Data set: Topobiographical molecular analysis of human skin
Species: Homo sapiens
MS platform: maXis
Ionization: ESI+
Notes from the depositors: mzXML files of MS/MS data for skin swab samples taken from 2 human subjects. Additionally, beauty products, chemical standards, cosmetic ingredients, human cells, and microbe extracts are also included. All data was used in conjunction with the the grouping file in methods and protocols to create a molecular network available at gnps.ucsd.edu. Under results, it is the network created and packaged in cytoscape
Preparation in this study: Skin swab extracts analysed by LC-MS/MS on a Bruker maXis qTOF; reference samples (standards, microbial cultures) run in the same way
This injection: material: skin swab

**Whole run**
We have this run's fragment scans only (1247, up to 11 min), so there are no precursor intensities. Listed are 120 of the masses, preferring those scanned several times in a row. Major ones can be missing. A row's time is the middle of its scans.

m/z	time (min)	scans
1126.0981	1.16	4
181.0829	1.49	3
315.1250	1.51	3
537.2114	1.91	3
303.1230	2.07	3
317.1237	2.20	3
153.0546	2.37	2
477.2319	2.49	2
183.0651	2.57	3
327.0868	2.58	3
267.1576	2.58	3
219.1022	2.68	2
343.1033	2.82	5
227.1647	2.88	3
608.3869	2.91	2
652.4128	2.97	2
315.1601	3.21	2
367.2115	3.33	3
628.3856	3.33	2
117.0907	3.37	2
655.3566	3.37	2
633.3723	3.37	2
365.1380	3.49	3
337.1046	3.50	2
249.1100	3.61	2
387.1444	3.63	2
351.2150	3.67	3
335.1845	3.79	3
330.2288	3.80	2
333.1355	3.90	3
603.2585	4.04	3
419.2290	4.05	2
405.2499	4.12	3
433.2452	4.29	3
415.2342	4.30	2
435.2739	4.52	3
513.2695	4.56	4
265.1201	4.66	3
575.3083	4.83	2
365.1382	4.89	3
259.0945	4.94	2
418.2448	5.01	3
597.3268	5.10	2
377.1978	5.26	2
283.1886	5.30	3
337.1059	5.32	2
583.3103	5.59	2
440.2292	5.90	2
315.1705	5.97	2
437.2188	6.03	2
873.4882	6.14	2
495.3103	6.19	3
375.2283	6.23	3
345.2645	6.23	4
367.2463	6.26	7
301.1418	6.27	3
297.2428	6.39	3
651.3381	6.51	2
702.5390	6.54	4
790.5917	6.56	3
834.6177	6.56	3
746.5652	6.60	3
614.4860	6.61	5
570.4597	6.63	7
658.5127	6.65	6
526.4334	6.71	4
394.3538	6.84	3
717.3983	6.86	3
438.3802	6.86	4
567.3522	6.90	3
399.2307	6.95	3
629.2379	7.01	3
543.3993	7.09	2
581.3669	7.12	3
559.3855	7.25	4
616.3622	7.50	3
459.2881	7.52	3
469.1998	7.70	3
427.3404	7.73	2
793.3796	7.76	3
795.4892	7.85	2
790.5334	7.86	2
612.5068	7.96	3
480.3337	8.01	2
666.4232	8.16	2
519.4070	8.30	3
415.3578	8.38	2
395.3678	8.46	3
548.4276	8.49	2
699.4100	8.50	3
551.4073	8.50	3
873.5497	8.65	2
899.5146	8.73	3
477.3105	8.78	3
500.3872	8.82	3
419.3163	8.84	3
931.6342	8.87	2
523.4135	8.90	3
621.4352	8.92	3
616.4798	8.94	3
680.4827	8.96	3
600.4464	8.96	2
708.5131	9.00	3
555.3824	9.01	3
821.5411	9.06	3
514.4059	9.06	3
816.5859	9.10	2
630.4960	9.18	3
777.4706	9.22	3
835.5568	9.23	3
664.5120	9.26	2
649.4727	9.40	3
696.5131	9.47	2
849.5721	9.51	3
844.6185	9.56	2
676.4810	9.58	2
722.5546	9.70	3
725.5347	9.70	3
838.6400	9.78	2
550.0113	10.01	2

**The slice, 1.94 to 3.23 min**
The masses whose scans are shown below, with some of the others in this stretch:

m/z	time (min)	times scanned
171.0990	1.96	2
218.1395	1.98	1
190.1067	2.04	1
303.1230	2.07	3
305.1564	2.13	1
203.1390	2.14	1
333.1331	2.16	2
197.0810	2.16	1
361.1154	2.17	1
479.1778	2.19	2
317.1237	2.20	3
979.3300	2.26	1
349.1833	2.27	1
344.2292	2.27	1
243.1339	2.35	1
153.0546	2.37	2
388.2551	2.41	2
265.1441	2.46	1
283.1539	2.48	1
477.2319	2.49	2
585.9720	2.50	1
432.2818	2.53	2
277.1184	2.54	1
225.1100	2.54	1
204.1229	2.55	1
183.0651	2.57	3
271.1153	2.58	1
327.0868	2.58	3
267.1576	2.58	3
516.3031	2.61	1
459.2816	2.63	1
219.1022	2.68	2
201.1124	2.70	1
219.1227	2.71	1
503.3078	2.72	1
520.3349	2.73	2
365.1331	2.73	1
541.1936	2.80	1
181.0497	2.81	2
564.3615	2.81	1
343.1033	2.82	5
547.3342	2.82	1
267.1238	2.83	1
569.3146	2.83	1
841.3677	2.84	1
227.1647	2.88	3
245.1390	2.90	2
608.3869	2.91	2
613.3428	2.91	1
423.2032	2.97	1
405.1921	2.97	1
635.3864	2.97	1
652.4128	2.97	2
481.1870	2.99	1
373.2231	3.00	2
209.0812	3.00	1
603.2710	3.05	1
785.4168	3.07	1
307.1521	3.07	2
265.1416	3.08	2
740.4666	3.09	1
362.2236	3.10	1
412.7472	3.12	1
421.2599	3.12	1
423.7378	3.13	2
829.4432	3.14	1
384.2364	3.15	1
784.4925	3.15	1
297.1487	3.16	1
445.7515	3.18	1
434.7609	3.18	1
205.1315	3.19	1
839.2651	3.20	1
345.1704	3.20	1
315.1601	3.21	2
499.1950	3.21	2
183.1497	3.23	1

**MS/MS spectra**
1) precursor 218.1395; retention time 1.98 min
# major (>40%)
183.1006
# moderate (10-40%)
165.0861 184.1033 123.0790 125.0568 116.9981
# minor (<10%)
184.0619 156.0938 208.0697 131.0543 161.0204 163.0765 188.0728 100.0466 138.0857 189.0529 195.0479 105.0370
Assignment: Best ion formula, uncertain: C10H20NO4+. (p = 0.89).
Peak assignments:
  183.1006: C10H15O3+ loss of H2O + NH3
  123.0790: C8H11O+

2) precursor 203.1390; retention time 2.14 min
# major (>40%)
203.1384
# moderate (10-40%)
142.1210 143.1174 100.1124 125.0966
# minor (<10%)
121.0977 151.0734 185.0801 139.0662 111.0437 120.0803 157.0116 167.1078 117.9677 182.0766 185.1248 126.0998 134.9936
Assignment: Best ion formula, uncertain: C9H19N2O3+. (p = 0.76).
Peak assignments:
  203.1384: precursor
  143.1174: C7H15N2O+ loss of C2H4O2
  142.1210: C8H16NO+ loss of CH3NO2
  125.0966: C8H13O+ loss of CH6N2O2
  121.0977: C4H13N2O2+ loss of C5H6O
  120.0803: C8H10N+
  111.0437: C6H7O2+
  100.1124: C6H14N+

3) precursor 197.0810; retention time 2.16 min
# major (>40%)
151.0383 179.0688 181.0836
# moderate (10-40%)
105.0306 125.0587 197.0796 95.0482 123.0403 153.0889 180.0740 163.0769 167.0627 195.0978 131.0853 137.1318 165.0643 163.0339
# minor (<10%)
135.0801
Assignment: The ion is C10H13O4+. (p = 0.92).
Peak assignments:
  197.0796: precursor
  179.0688: C10H11O3+ loss of H2O
  153.0889: C9H13O2+ loss of CO2
  151.0383: C8H7O3+ loss of C2H6O
  135.0801: C9H11O+ loss of CH2O3
  125.0587: C7H9O2+ loss of C3H4O2
  95.0482: C6H7O+

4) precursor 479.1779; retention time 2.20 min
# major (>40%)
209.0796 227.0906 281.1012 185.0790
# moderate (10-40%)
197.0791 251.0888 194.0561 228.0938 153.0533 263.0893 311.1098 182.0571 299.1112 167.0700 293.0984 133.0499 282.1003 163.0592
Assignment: [M+H]+ of C20H30O13; probably Kelampayoside A, COc1cc(OC2OC(COC3OCC(O)(CO)C3O)C(O)C(O)C2O)cc(OC)c1OC or a near isomer. (p = 0.87). Likely class: Organooxygen compounds.
Peak assignments:
  311.1098: C15H19O7+
  299.1112: C14H19O7+
  281.1012: C14H17O6+
  263.0893: C14H15O5+
  251.0888: C13H15O5+
  227.0906: C11H15O5+
  209.0796: C11H13O4+
  197.0791: C10H13O4+
  185.0790: C9H13O4+
  167.0700: C9H11O3+
  163.0592: C6H11O5+
  153.0533: C8H9O3+
  133.0499: C5H9O4+
Possible structures for C20H30O13 [M+H]+ (probability):
  Kelampayoside A, COc1cc(OC2OC(COC3OCC(O)(CO)C3O)C(O)C(O)C2O)cc(OC)c1OC, p=24%
  COc1cc(OC2OC(COC3OCC(O)C(O)C3O)C(O)C(O)C2O)cc(OC)c1OC, p=3%
  none of these, p=73%

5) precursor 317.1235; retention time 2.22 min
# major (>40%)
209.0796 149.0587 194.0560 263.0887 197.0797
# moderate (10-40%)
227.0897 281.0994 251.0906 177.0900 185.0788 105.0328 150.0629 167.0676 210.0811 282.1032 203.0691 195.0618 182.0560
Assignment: The ion is C14H21O8+. May be an in-source fragment. (p = 0.98).
Peak assignments:
  281.0994: C14H17O6+ loss of 2 H2O
  263.0887: C14H15O5+ loss of 3 H2O
  251.0906: C13H15O5+
  227.0897: C11H15O5+ loss of C3H6O3
  209.0796: C11H13O4+
  203.0691: C12H11O3+
  197.0797: C10H13O4+
  185.0788: C9H13O4+
  177.0900: C11H13O2+
  167.0676: C9H11O3+
  149.0587: C9H9O2+
  105.0328: C7H5O+

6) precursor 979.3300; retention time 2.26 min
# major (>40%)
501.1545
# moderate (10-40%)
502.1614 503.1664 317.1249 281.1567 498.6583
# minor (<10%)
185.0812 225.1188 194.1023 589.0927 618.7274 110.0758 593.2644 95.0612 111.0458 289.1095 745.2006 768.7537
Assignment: Appears at about the same time as scan 4, and together they fit one molecule, C20H30O13, as [M+H]+ there and [2M+Na]+ here. So this ion is probably C40H60NaO26+.
Peak assignments:
  589.0927: C21H26NaO18+
  289.1095: C9H21O10+
  281.1567: C12H25O7+
  185.0812: C9H13O4+
Possible structures for C20H30O13 [2M+Na]+ (probability):
  Kelampayoside A, COc1cc(OC2OC(COC3OCC(O)(CO)C3O)C(O)C(O)C2O)cc(OC)c1OC, p=15%
  none of these, p=85%

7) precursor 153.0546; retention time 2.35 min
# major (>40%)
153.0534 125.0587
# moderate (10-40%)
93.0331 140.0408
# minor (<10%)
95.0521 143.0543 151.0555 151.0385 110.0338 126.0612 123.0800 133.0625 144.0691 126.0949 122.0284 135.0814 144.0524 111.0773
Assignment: The ion is C8H9O3+. (p = 0.99).
Peak assignments:
  153.0534: precursor
  125.0587: C7H9O2+ loss of CO
  93.0331: C6H5O+ loss of C2H4O2

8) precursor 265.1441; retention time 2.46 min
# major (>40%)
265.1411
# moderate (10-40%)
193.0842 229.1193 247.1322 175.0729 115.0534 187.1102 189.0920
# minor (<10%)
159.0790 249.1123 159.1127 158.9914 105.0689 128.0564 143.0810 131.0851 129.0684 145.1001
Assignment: The ion is C15H21O4+. (p = 0.99).
Peak assignments:
  265.1411: precursor
  249.1123: C14H17O4+ loss of CH4
  247.1322: C15H19O3+ loss of H2O
  229.1193: C15H17O2+ loss of 2 H2O
  193.0842: C11H13O3+ loss of C4H8O
  189.0920: C12H13O2+ loss of C3H8O2
  187.1102: C13H15O+ loss of C2H6O3
  175.0729: C11H11O2+ loss of C4H10O2
  159.0790: C11H11O+
  145.1001: C11H13+
  131.0851: C10H11+
  129.0684: C10H9+
  115.0534: C9H7+
  105.0689: C8H9+

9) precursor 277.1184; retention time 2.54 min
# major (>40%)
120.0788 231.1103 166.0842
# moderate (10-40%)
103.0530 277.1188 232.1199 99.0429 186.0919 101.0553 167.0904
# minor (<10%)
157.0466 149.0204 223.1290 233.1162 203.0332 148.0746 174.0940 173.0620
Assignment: Best ion formula, uncertain: C14H17N2O4+. (p = 0.69). Likely class: Carboxylic acids and derivatives.
Peak assignments:
  277.1188: precursor
  231.1103: C13H15N2O2+ loss of CH2O2
  203.0332: C11H7O4+ loss of C3H10N2
  186.0919: C12H12NO+ loss of C2H5NO3
  166.0842: C9H12NO2+
  148.0746: C9H10NO+
  120.0788: C8H10N+
  103.0530: C8H7+
  99.0429: C5H7O2+
Possible structures for C14H18N2O5 [M+H-H2O]+ (probability):
  Glutamylphenylalanine, NC(CCC(=O)NC(Cc1ccccc1)C(=O)O)C(=O)O, p=10%
  none of these, p=90%

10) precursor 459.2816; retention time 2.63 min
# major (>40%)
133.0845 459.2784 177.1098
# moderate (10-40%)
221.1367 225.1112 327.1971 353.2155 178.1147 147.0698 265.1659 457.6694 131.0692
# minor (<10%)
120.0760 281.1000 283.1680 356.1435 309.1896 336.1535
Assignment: [M+H]+ of C20H42O11, probably decaethylene glycol, OCCOCCOCCOCCOCCOCCOCCOCCOCCOCCO. (p = 0.83).
Peak assignments:
  459.2784: precursor
  353.2155: C16H33O8+ (*CCOCCOCCOCCOCCOCCOCCOCCO)
  327.1971: C14H31O8+ (*OCCOCCOCCOCCOCCOCCOCCO)
  309.1896: C14H29O7+ (*CCOCCOCCOCCOCCOCCOCCO)
  265.1659: C12H25O6+ (*CCOCCOCCOCCOCCOCCO)
  225.1112: C12H17O4+
  221.1367: C10H21O5+ (*CCOCCOCCOCCOCCO)
  177.1098: C8H17O4+ (*CCOCCOCCOCCO)
  133.0845: C6H13O3+ (*CCOCCOCCO)
  131.0692: C6H11O3+
Possible structures for C20H42O11 [M+H]+ (probability):
  decaethylene glycol, OCCOCCOCCOCCOCCOCCOCCOCCOCCOCCO, p=83%
  none of these, p=17%

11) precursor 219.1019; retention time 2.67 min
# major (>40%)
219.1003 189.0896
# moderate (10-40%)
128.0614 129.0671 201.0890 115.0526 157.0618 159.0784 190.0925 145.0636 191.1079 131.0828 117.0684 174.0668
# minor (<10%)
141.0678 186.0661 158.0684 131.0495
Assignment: The ion is C13H15O3+. (p = 1.00).
Peak assignments:
  219.1003: precursor
  201.0890: C13H13O2+ loss of H2O
  189.0896: C12H13O2+ loss of CH2O
  159.0784: C11H11O+ loss of C2H4O2
  145.0636: C10H9O+ loss of C3H6O2
  141.0678: C11H9+ loss of C2H6O3
  131.0495: C9H7O+ loss of C4H8O2
  117.0684: C9H9+
  115.0526: C9H7+

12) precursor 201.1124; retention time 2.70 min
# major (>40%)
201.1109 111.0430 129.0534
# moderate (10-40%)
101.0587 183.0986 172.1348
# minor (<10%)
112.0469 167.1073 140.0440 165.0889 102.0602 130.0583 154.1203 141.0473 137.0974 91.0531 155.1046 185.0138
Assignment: Best ion formula, uncertain: C10H17O4+. (p = 0.90).
Peak assignments:
  201.1109: precursor
  183.0986: C10H15O3+ loss of H2O
  165.0889: C10H13O2+ loss of 2 H2O
  155.1046: C9H15O2+ loss of CH2O2
  129.0534: C6H9O3+ loss of C4H8O
  111.0430: C6H7O2+ loss of C4H10O2
  101.0587: C5H9O2+
  91.0531: C7H7+
Possible structures for C10H16O4 [M+H]+ (probability):
  1,6-dioxacyclododecane-7,12-dione, O=C1CCCCC(=O)OCCCCO1, p=11%
  3-methyl-1,5-dioxacycloundecane-6,11-dione, CC1COC(=O)CCCCC(=O)OC1, p=7%
  2,3-dimethyl-1,4-dioxecane-5,10-dione, CC1OC(=O)CCCCC(=O)OC1C, p=4%
  2,2-dimethyl-1,4-dioxecane-5,10-dione, CC1(C)COC(=O)CCCCC(=O)O1, p=4%
  none of these, p=74%

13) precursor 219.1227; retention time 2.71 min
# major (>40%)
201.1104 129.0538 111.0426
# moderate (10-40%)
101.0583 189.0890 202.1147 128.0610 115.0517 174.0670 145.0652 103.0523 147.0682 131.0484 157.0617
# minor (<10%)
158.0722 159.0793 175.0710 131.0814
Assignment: Likely formula C10H18O5 ([M+H]+, ion C10H19O5+). (p = 0.96).
Peak assignments:
  201.1104: C10H17O4+ loss of H2O
  131.0484: C9H7O+
  129.0538: C6H9O3+ loss of C4H10O2
  115.0517: C9H7+
  111.0426: C6H7O2+
  103.0523: C8H7+
  101.0583: C5H9O2+
Possible structures for C10H18O5 [M+H]+ (probability):
  6-(2-hydroxybutoxy)-6-oxohexanoic acid, CCC(O)COC(=O)CCCCC(=O)O, p=19%
  6-(3-hydroxybutoxy)-6-oxohexanoic acid, CC(O)CCOC(=O)CCCCC(=O)O, p=13%
  AA-BD linear, O=C(O)CCCCC(=O)OCCCCO, p=6%
  6-(3-hydroxybutan-2-yloxy)-6-oxohexanoic acid, CC(O)C(C)OC(=O)CCCCC(=O)O, p=4%
  none of these, p=58%

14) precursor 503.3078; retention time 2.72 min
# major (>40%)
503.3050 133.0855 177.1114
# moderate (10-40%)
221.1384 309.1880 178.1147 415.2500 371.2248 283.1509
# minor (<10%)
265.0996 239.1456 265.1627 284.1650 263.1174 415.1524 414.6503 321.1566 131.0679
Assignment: [M+H]+ of C22H46O12, probably undecaethylene glycol, OCCOCCOCCOCCOCCOCCOCCOCCOCCOCCOCCO. (p = 0.83).
Peak assignments:
  503.3050: precursor
  415.2500: C18H39O10+ (*OCCOCCOCCOCCOCCOCCOCCOCCOCCO)
  371.2248: C16H35O9+ (*OCCOCCOCCOCCOCCOCCOCCOCCO)
  309.1880: C14H29O7+ (*CCOCCOCCOCCOCCOCCOCCO)
  265.1627: C12H25O6+ (*CCOCCOCCOCCOCCOCCO)
  239.1456: C10H23O6+ (*OCCOCCOCCOCCOCCO)
  221.1384: C10H21O5+ (*CCOCCOCCOCCOCCO)
  177.1114: C8H17O4+ (*CCOCCOCCOCCO)
  133.0855: C6H13O3+ (*CCOCCOCCO)
  131.0679: C6H11O3+
Possible structures for C22H46O12 [M+H]+ (probability):
  undecaethylene glycol, OCCOCCOCCOCCOCCOCCOCCOCCOCCOCCOCCO, p=83%
  none of these, p=17%

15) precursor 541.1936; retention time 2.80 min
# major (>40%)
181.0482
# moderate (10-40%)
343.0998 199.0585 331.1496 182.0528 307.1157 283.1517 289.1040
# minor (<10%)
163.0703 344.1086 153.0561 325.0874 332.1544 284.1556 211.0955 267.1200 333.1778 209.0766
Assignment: Best ion formula, uncertain: C25H33O13+. (p = 0.58).
Peak assignments:
  343.0998: C15H19O9+
  331.1496: C19H23O5+
  325.0874: C15H17O8+
  307.1157: C16H19O6+
  289.1040: C16H17O5+
  283.1517: C15H23O5+
  267.1200: C14H19O5+
  211.0955: C11H15O4+
  199.0585: C9H11O5+
  181.0482: C9H9O4+

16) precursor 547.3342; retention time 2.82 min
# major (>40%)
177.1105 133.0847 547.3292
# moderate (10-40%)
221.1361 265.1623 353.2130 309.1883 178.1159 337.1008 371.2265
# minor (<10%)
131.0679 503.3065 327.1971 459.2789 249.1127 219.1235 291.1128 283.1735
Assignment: [M+H]+ of C24H50O13, probably dodecaethylene glycol, OCCOCCOCCOCCOCCOCCOCCOCCOCCOCCOCCOCCO. (p = 0.79).
Peak assignments:
  547.3292: precursor
  503.3065: C22H47O12+ loss of C2H4O
  459.2789: C20H43O11+ (*OCCOCCOCCOCCOCCOCCOCCOCCOCCOCCO)
  371.2265: C16H35O9+ (*OCCOCCOCCOCCOCCOCCOCCOCCO)
  353.2130: C16H33O8+ (*CCOCCOCCOCCOCCOCCOCCOCCO)
  327.1971: C14H31O8+ (*OCCOCCOCCOCCOCCOCCOCCO)
  309.1883: C14H29O7+ (*CCOCCOCCOCCOCCOCCOCCO)
  283.1735: C12H27O7+ (*OCCOCCOCCOCCOCCOCCO)
  265.1623: C12H25O6+ (*CCOCCOCCOCCOCCOCCO)
  249.1127: C14H17O4+
  221.1361: C10H21O5+ (*CCOCCOCCOCCOCCO)
  219.1235: C10H19O5+
  177.1105: C8H17O4+ (*CCOCCOCCOCCO)
  133.0847: C6H13O3+ (*CCOCCOCCO)
  131.0679: C6H11O3+
Possible structures for C24H50O13 [M+H]+ (probability):
  dodecaethylene glycol, OCCOCCOCCOCCOCCOCCOCCOCCOCCOCCOCCOCCO, p=79%
  none of these, p=21%

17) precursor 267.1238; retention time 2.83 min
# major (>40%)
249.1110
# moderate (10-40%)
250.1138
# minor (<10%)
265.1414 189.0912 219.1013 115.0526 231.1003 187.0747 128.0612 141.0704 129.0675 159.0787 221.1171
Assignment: Likely formula C14H18O5 ([M+H]+, ion C14H19O5+). (p = 0.93).
Peak assignments:
  249.1110: C14H17O4+ loss of H2O
  231.1003: C14H15O3+ loss of 2 H2O
  219.1013: C13H15O3+ loss of CH4O2
  189.0912: C12H13O2+ loss of C2H6O3
  187.0747: C12H11O2+
  141.0704: C11H9+
  129.0675: C10H9+
  115.0526: C9H7+

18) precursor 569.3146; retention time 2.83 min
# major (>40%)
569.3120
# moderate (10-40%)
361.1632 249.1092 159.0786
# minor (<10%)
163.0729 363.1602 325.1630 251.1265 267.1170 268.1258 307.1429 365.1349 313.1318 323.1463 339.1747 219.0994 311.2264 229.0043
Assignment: Appears at about the same time as scan 16, and the two masses fit one molecule, C24H50O13, as [M+H]+ there and [M+Na]+ here. That would make the ion C24H50NaO13+.

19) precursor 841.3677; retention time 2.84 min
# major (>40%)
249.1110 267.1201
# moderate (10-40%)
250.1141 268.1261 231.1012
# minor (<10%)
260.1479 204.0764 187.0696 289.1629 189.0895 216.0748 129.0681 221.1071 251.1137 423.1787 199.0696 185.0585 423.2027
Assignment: The ion is C44H57O16+. (p = 0.94).
Peak assignments:
  423.2027: C22H31O8+
  289.1629: C14H25O6+
  267.1201: C14H19O5+
  249.1110: C14H17O4+
  231.1012: C14H15O3+
  189.0895: C12H13O2+
  185.0585: C12H9O2+
  129.0681: C10H9+

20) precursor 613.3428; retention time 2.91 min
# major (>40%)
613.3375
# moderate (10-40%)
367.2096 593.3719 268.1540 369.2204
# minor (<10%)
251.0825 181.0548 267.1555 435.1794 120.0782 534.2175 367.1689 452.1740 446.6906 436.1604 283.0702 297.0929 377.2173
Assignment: Best ion formula, uncertain: C26H54NaO14+. This ion alone may not settle the call.

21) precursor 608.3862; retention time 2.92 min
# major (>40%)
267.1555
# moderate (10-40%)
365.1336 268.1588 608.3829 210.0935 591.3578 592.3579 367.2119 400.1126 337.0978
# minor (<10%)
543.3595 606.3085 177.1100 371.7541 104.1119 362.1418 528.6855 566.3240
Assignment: [M+NH4]+ of C26H54O14: HO-PEG13-OH, OCCOCCOCCOCCOCCOCCOCCOCCOCCOCCOCCOCCOCCO. A better scan would help confirm this. (p = 0.92).
Peak assignments:
  608.3829: precursor
  591.3578: C26H55O14+ loss of NH3
  337.0978: C9H21O13+
  267.1555: C15H23O4+
  177.1100: C8H17O4+ (*CCOCCOCCOCCO)
Possible structures for C26H54O14 [M+NH4]+ (probability):
  HO-PEG13-OH, OCCOCCOCCOCCOCCOCCOCCOCCOCCOCCOCCOCCOCCO, p=92%
  none of these, p=8%

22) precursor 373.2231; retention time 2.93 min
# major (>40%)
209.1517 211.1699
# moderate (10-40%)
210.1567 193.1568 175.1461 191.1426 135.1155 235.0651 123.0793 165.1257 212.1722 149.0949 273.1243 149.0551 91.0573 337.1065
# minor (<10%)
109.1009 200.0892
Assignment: Best ion formula, uncertain: C19H33O7+. (p = 0.81).
Peak assignments:
  211.1699: C13H23O2+
  209.1517: C13H21O2+
  193.1568: C13H21O+
  191.1426: C13H19O+
  175.1461: C13H19+
  165.1257: C11H17O+
  149.0949: C10H13O+
  135.1155: C10H15+
  123.0793: C8H11O+
  109.1009: C8H13+

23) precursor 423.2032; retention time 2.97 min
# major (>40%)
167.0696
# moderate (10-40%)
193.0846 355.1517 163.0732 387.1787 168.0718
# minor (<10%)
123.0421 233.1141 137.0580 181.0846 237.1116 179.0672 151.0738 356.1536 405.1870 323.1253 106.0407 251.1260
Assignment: Tentatively 5,5'-Dimethoxysecoisolariciresinol, COc1cc(CC(CO)C(CO)Cc2cc(OC)c(O)c(OC)c2)cc(OC)c1O (C22H30O8, [M+H]+). (p = 0.57).
Peak assignments:
  405.1870: C22H29O7+ loss of H2O
  387.1787: C22H27O6+ loss of 2 H2O
  355.1517: C21H23O5+
  323.1253: C20H19O4+
  251.1260: C14H19O4+
  237.1116: C13H17O4+
  233.1141: C14H17O3+
  193.0846: C11H13O3+
  181.0846: C10H13O3+
  179.0672: C10H11O3+
  167.0696: C9H11O3+
  163.0732: C10H11O2+
  151.0738: C9H11O2+
  137.0580: C8H9O2+
  123.0421: C7H7O2+
Possible structures for C22H30O8 [M+H]+ (probability):
  5,5'-Dimethoxysecoisolariciresinol, COc1cc(CC(CO)C(CO)Cc2cc(OC)c(O)c(OC)c2)cc(OC)c1O, p=57%
  none of these, p=43%

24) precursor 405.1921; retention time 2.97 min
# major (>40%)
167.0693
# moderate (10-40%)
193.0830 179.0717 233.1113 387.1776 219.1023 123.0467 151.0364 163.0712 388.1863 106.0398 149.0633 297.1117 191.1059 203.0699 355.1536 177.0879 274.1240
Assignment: Comes out with scan 23, and the two masses fit one molecule, C22H30O8, as [M+H]+ there and [M+H-H2O]+ here. That would make the ion C22H29O7+.
Peak assignments:
  387.1776: C22H27O6+ loss of H2O
  355.1536: C21H23O5+
  219.1023: C13H15O3+
  203.0699: C12H11O3+
  193.0830: C11H13O3+
  191.1059: C12H15O2+
  177.0879: C11H13O2+
  167.0693: C9H11O3+
  151.0364: C8H7O3+

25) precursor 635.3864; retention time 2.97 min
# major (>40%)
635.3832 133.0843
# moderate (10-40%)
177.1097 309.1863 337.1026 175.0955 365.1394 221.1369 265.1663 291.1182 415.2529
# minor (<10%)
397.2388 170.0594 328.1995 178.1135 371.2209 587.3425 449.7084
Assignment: [M+H]+ of C28H58O15, probably HO-PEG14-OH, OCCOCCOCCOCCOCCOCCOCCOCCOCCOCCOCCOCCOCCOCCO. (p = 0.83).
Peak assignments:
  635.3832: precursor
  415.2529: C18H39O10+ (*OCCOCCOCCOCCOCCOCCOCCOCCOCCO)
  397.2388: C18H37O9+ (*CCOCCOCCOCCOCCOCCOCCOCCOCCO)
  221.1369: C10H21O5+ (*CCOCCOCCOCCOCCO)
  177.1097: C8H17O4+ (*CCOCCOCCOCCO)
  175.0955: C8H15O4+
  133.0843: C6H13O3+ (*CCOCCOCCO)
Possible structures for C28H58O15 [M+H]+ (probability):
  HO-PEG14-OH, OCCOCCOCCOCCOCCOCCOCCOCCOCCOCCOCCOCCOCCOCCO, p=83%
  none of these, p=17%

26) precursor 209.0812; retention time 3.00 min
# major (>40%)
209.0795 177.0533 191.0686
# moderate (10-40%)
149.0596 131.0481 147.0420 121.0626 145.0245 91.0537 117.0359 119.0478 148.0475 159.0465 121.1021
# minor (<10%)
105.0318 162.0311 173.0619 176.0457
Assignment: Likely formula C11H12O4 ([M+H]+, ion C11H13O4+). (p = 0.89).
Peak assignments:
  209.0795: precursor
  191.0686: C11H11O3+ loss of H2O
  177.0533: C10H9O3+ loss of CH4O
  149.0596: C9H9O2+ loss of C2H4O2
  147.0420: C9H7O2+ loss of C2H6O2
  131.0481: C9H7O+ loss of C2H6O3
  121.1021: C9H13+ loss of C2O4
  121.0626: C8H9O+ loss of C3H4O3
  119.0478: C8H7O+ loss of C3H6O3
  105.0318: C7H5O+
  91.0537: C7H7+
Possible structures for C11H12O4 [M+H]+ (probability):
  Sinapaldehyde, COc1cc(C=CC=O)cc(OC)c1O, p=32%
  Methyl ferulate, COC(=O)C=Cc1ccc(O)c(OC)c1, p=4%
  none of these, p=64%

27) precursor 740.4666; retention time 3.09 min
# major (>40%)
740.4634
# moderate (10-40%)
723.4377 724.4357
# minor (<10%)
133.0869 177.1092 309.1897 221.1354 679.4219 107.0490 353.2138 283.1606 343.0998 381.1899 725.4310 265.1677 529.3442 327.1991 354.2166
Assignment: Best ion formula, uncertain: C32H70NO17+. A better scan would help confirm this. (p = 0.72).
Peak assignments:
  740.4634: precursor
  724.4357: C31H66NO17+ loss of CH4
  723.4377: C32H67O17+ loss of NH3
  381.1899: C20H29O7+
  353.2138: C16H33O8+
  343.0998: C15H19O9+
  327.1991: C14H31O8+
  309.1897: C14H29O7+
  221.1354: C10H21O5+
  177.1092: C8H17O4+
  133.0869: C6H13O3+
  107.0490: C7H7O+

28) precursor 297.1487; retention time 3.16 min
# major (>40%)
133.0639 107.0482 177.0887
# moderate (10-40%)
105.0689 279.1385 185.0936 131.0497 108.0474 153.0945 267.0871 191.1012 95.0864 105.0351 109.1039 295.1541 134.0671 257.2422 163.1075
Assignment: The ion is C19H21O3+. (p = 0.93).
Peak assignments:
  279.1385: C19H19O2+ loss of H2O
  185.0936: C13H13O+
  177.0887: C11H13O2+
  133.0639: C9H9O+
  131.0497: C9H7O+
  107.0482: C7H7O+
  105.0689: C8H9+
  95.0864: C7H11+

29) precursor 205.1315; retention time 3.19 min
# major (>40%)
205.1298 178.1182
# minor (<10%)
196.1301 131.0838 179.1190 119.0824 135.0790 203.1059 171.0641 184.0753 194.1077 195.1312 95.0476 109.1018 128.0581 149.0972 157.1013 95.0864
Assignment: Best ion formula, uncertain: C10H18N2NaO+. A better scan would help confirm this. (p = 0.87).
Peak assignments:
  205.1298: precursor
  178.1182: C9H17NNaO+ loss of HCN
  109.1018: C8H13+ loss of C2H5N2NaO
  95.0864: C7H11+

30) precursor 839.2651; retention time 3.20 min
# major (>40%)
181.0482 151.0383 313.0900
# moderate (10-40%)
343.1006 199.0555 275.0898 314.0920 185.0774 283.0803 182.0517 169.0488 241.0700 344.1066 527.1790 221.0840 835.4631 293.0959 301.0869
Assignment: Likely formula C38H46O21 ([M+H]+, ion C38H47O21+). (p = 0.93). Likely class: Tannins.
Peak assignments:
  343.1006: C15H19O9+
  313.0900: C14H17O8+
  293.0959: C22H13O+
  283.0803: C13H15O7+
  275.0898: C15H15O5+
  241.0700: C11H13O6+
  181.0482: C9H9O4+
  169.0488: C8H9O4+
  151.0383: C8H7O3+

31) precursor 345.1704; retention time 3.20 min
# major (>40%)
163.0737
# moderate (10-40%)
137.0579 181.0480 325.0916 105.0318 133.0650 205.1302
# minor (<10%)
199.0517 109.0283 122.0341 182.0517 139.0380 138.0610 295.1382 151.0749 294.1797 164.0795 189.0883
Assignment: The ion is C20H25O5+. (p = 1.00).
Peak assignments:
  189.0883: C12H13O2+
  181.0480: C9H9O4+
  163.0737: C10H11O2+
  151.0749: C9H11O2+
  139.0380: C7H7O3+
  137.0579: C8H9O2+
  133.0650: C9H9O+
  109.0283: C6H5O2+
  105.0318: C7H5O+
Possible structures for C20H26O6 [M+H-H2O]+ (probability):
  Secoisolariciresinol, COc1cc(CC(CO)C(CO)Cc2ccc(O)c(OC)c2)ccc1O, p=10%
  none of these, p=90%

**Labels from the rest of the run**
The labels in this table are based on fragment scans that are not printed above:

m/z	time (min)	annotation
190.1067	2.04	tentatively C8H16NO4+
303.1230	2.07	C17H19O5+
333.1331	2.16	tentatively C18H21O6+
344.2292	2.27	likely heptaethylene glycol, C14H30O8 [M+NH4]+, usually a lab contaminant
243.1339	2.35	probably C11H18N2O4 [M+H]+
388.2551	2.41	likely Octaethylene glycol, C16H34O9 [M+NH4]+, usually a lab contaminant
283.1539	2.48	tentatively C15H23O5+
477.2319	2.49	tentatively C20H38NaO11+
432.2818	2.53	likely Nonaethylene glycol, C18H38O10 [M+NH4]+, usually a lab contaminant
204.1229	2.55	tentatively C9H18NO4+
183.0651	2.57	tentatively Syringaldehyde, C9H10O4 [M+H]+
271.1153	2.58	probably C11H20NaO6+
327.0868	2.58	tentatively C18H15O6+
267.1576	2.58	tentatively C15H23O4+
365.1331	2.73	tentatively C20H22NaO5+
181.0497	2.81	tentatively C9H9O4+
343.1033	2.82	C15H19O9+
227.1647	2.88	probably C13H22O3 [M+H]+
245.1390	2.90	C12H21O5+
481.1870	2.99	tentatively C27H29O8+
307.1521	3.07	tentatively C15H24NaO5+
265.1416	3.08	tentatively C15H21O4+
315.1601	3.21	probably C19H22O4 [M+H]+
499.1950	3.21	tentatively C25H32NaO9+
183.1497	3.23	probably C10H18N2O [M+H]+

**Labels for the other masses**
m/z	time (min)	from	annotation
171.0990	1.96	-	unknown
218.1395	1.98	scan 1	tentatively C10H20NO4+
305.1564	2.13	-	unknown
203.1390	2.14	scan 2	tentatively C9H19N2O3+
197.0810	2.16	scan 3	C10H13O4+
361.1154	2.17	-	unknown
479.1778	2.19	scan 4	likely Kelampayoside A or an isomer, C20H30O13 [M+H]+
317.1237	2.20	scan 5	C14H21O8+
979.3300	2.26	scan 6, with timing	probably [2M+Na]+ of the molecule that gives 479.1778 (likely Kelampayoside A or an isomer)
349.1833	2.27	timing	probably [M+Na]+ of the molecule that gives 344.2292 (likely heptaethylene glycol), usually a lab contaminant
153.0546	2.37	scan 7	C8H9O3+
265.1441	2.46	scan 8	C15H21O4+
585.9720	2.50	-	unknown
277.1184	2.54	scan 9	tentatively C14H17N2O4+
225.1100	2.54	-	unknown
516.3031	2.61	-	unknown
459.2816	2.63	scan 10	likely decaethylene glycol, C20H42O11 [M+H]+, usually a lab contaminant
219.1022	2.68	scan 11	C13H15O3+
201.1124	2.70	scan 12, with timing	probably [M+H-H2O]+ of the molecule that gives 219.1227 (C10H18O5)
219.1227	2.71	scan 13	probably C10H18O5 [M+H]+
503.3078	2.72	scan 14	likely undecaethylene glycol, C22H46O12 [M+H]+, usually a lab contaminant
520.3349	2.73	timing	probably [M+NH4]+ of the molecule that gives 503.3078 (likely undecaethylene glycol), usually a lab contaminant
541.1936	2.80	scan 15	tentatively C25H33O13+
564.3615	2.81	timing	probably [M+NH4]+ of the molecule that gives 547.3342 (likely dodecaethylene glycol), usually a lab contaminant
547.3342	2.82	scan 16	likely dodecaethylene glycol, C24H50O13 [M+H]+, usually a lab contaminant
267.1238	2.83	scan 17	probably C14H18O5 [M+H]+
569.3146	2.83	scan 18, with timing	probably [M+Na]+ of the molecule that gives 547.3342 (likely dodecaethylene glycol), usually a lab contaminant
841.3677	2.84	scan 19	C44H57O16+
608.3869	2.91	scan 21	likely HO-PEG13-OH, C26H54O14 [M+NH4]+, usually a lab contaminant
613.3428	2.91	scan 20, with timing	probably [M+Na]+ of the molecule that gives 608.3869 (likely HO-PEG13-OH), usually a lab contaminant
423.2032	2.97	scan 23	tentatively 5,5'-Dimethoxysecoisolariciresinol, C22H30O8 [M+H]+
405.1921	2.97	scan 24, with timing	probably [M+H-H2O]+ of the molecule that gives 423.2032 (tentatively 5,5'-Dimethoxysecoisolariciresinol)
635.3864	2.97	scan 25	likely HO-PEG14-OH, C28H58O15 [M+H]+, usually a lab contaminant
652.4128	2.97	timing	probably [M+NH4]+ of the molecule that gives 635.3864 (likely HO-PEG14-OH), usually a lab contaminant
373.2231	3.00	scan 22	tentatively C19H33O7+
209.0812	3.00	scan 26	probably C11H12O4 [M+H]+
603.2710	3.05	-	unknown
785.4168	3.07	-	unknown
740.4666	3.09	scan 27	tentatively C32H70NO17+, in a PEG-type series, so probably a contaminant
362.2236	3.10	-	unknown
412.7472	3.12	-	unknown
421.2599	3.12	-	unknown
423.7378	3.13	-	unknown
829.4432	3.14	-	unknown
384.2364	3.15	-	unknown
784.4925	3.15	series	probably an ethoxylated polymer, one of a series with steps of C2H4O
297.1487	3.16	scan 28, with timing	probably [M+H-H2O]+ of the molecule that gives 315.1601 (C19H22O4)
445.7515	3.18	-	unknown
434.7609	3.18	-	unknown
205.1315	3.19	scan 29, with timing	probably [M+Na]+ of the molecule that gives 183.1497 (C10H18N2O)
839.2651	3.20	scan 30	probably C38H46O21 [M+H]+
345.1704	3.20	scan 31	C20H25O5+

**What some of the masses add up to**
- At 2.19 min, 2 masses probably come from one molecule, likely Kelampayoside A or an isomer (C20H30O13): 479.1778 [M+H]+ and 979.3300 [2M+Na]+.
- At 2.27 min, 2 masses probably come from one molecule, likely heptaethylene glycol (C14H30O8), usually a lab contaminant: 344.2292 [M+NH4]+ and 349.1833 [M+Na]+.
- At 2.71 min, 2 masses probably come from one molecule, C10H18O5: 219.1227 [M+H]+ and 201.1124 [M+H-H2O]+.
- At 2.72 min, 2 masses probably come from one molecule, likely undecaethylene glycol (C22H46O12), usually a lab contaminant: 503.3078 [M+H]+ and 520.3349 [M+NH4]+.
- At 2.82 min, 3 masses probably come from one molecule, likely dodecaethylene glycol (C24H50O13), usually a lab contaminant: 547.3342 [M+H]+, 569.3146 [M+Na]+ and 564.3615 [M+NH4]+.
- At 2.91 min, 2 masses probably come from one molecule, likely HO-PEG13-OH (C26H54O14), usually a lab contaminant: 608.3869 [M+NH4]+ and 613.3428 [M+Na]+.
- At 2.97 min, 2 masses probably come from one molecule, tentatively 5,5'-Dimethoxysecoisolariciresinol (C22H30O8): 423.2032 [M+H]+ and 405.1921 [M+H-H2O]+.
- At 2.97 min, 2 masses probably come from one molecule, likely HO-PEG14-OH (C28H58O15), usually a lab contaminant: 635.3864 [M+H]+ and 652.4128 [M+NH4]+.
- At 3.21 min, 2 masses probably come from one molecule, C19H22O4: 315.1601 [M+H]+ and 297.1487 [M+H-H2O]+.
- At 3.23 min, 2 masses probably come from one molecule, C10H18N2O: 183.1497 [M+H]+ and 205.1315 [M+Na]+.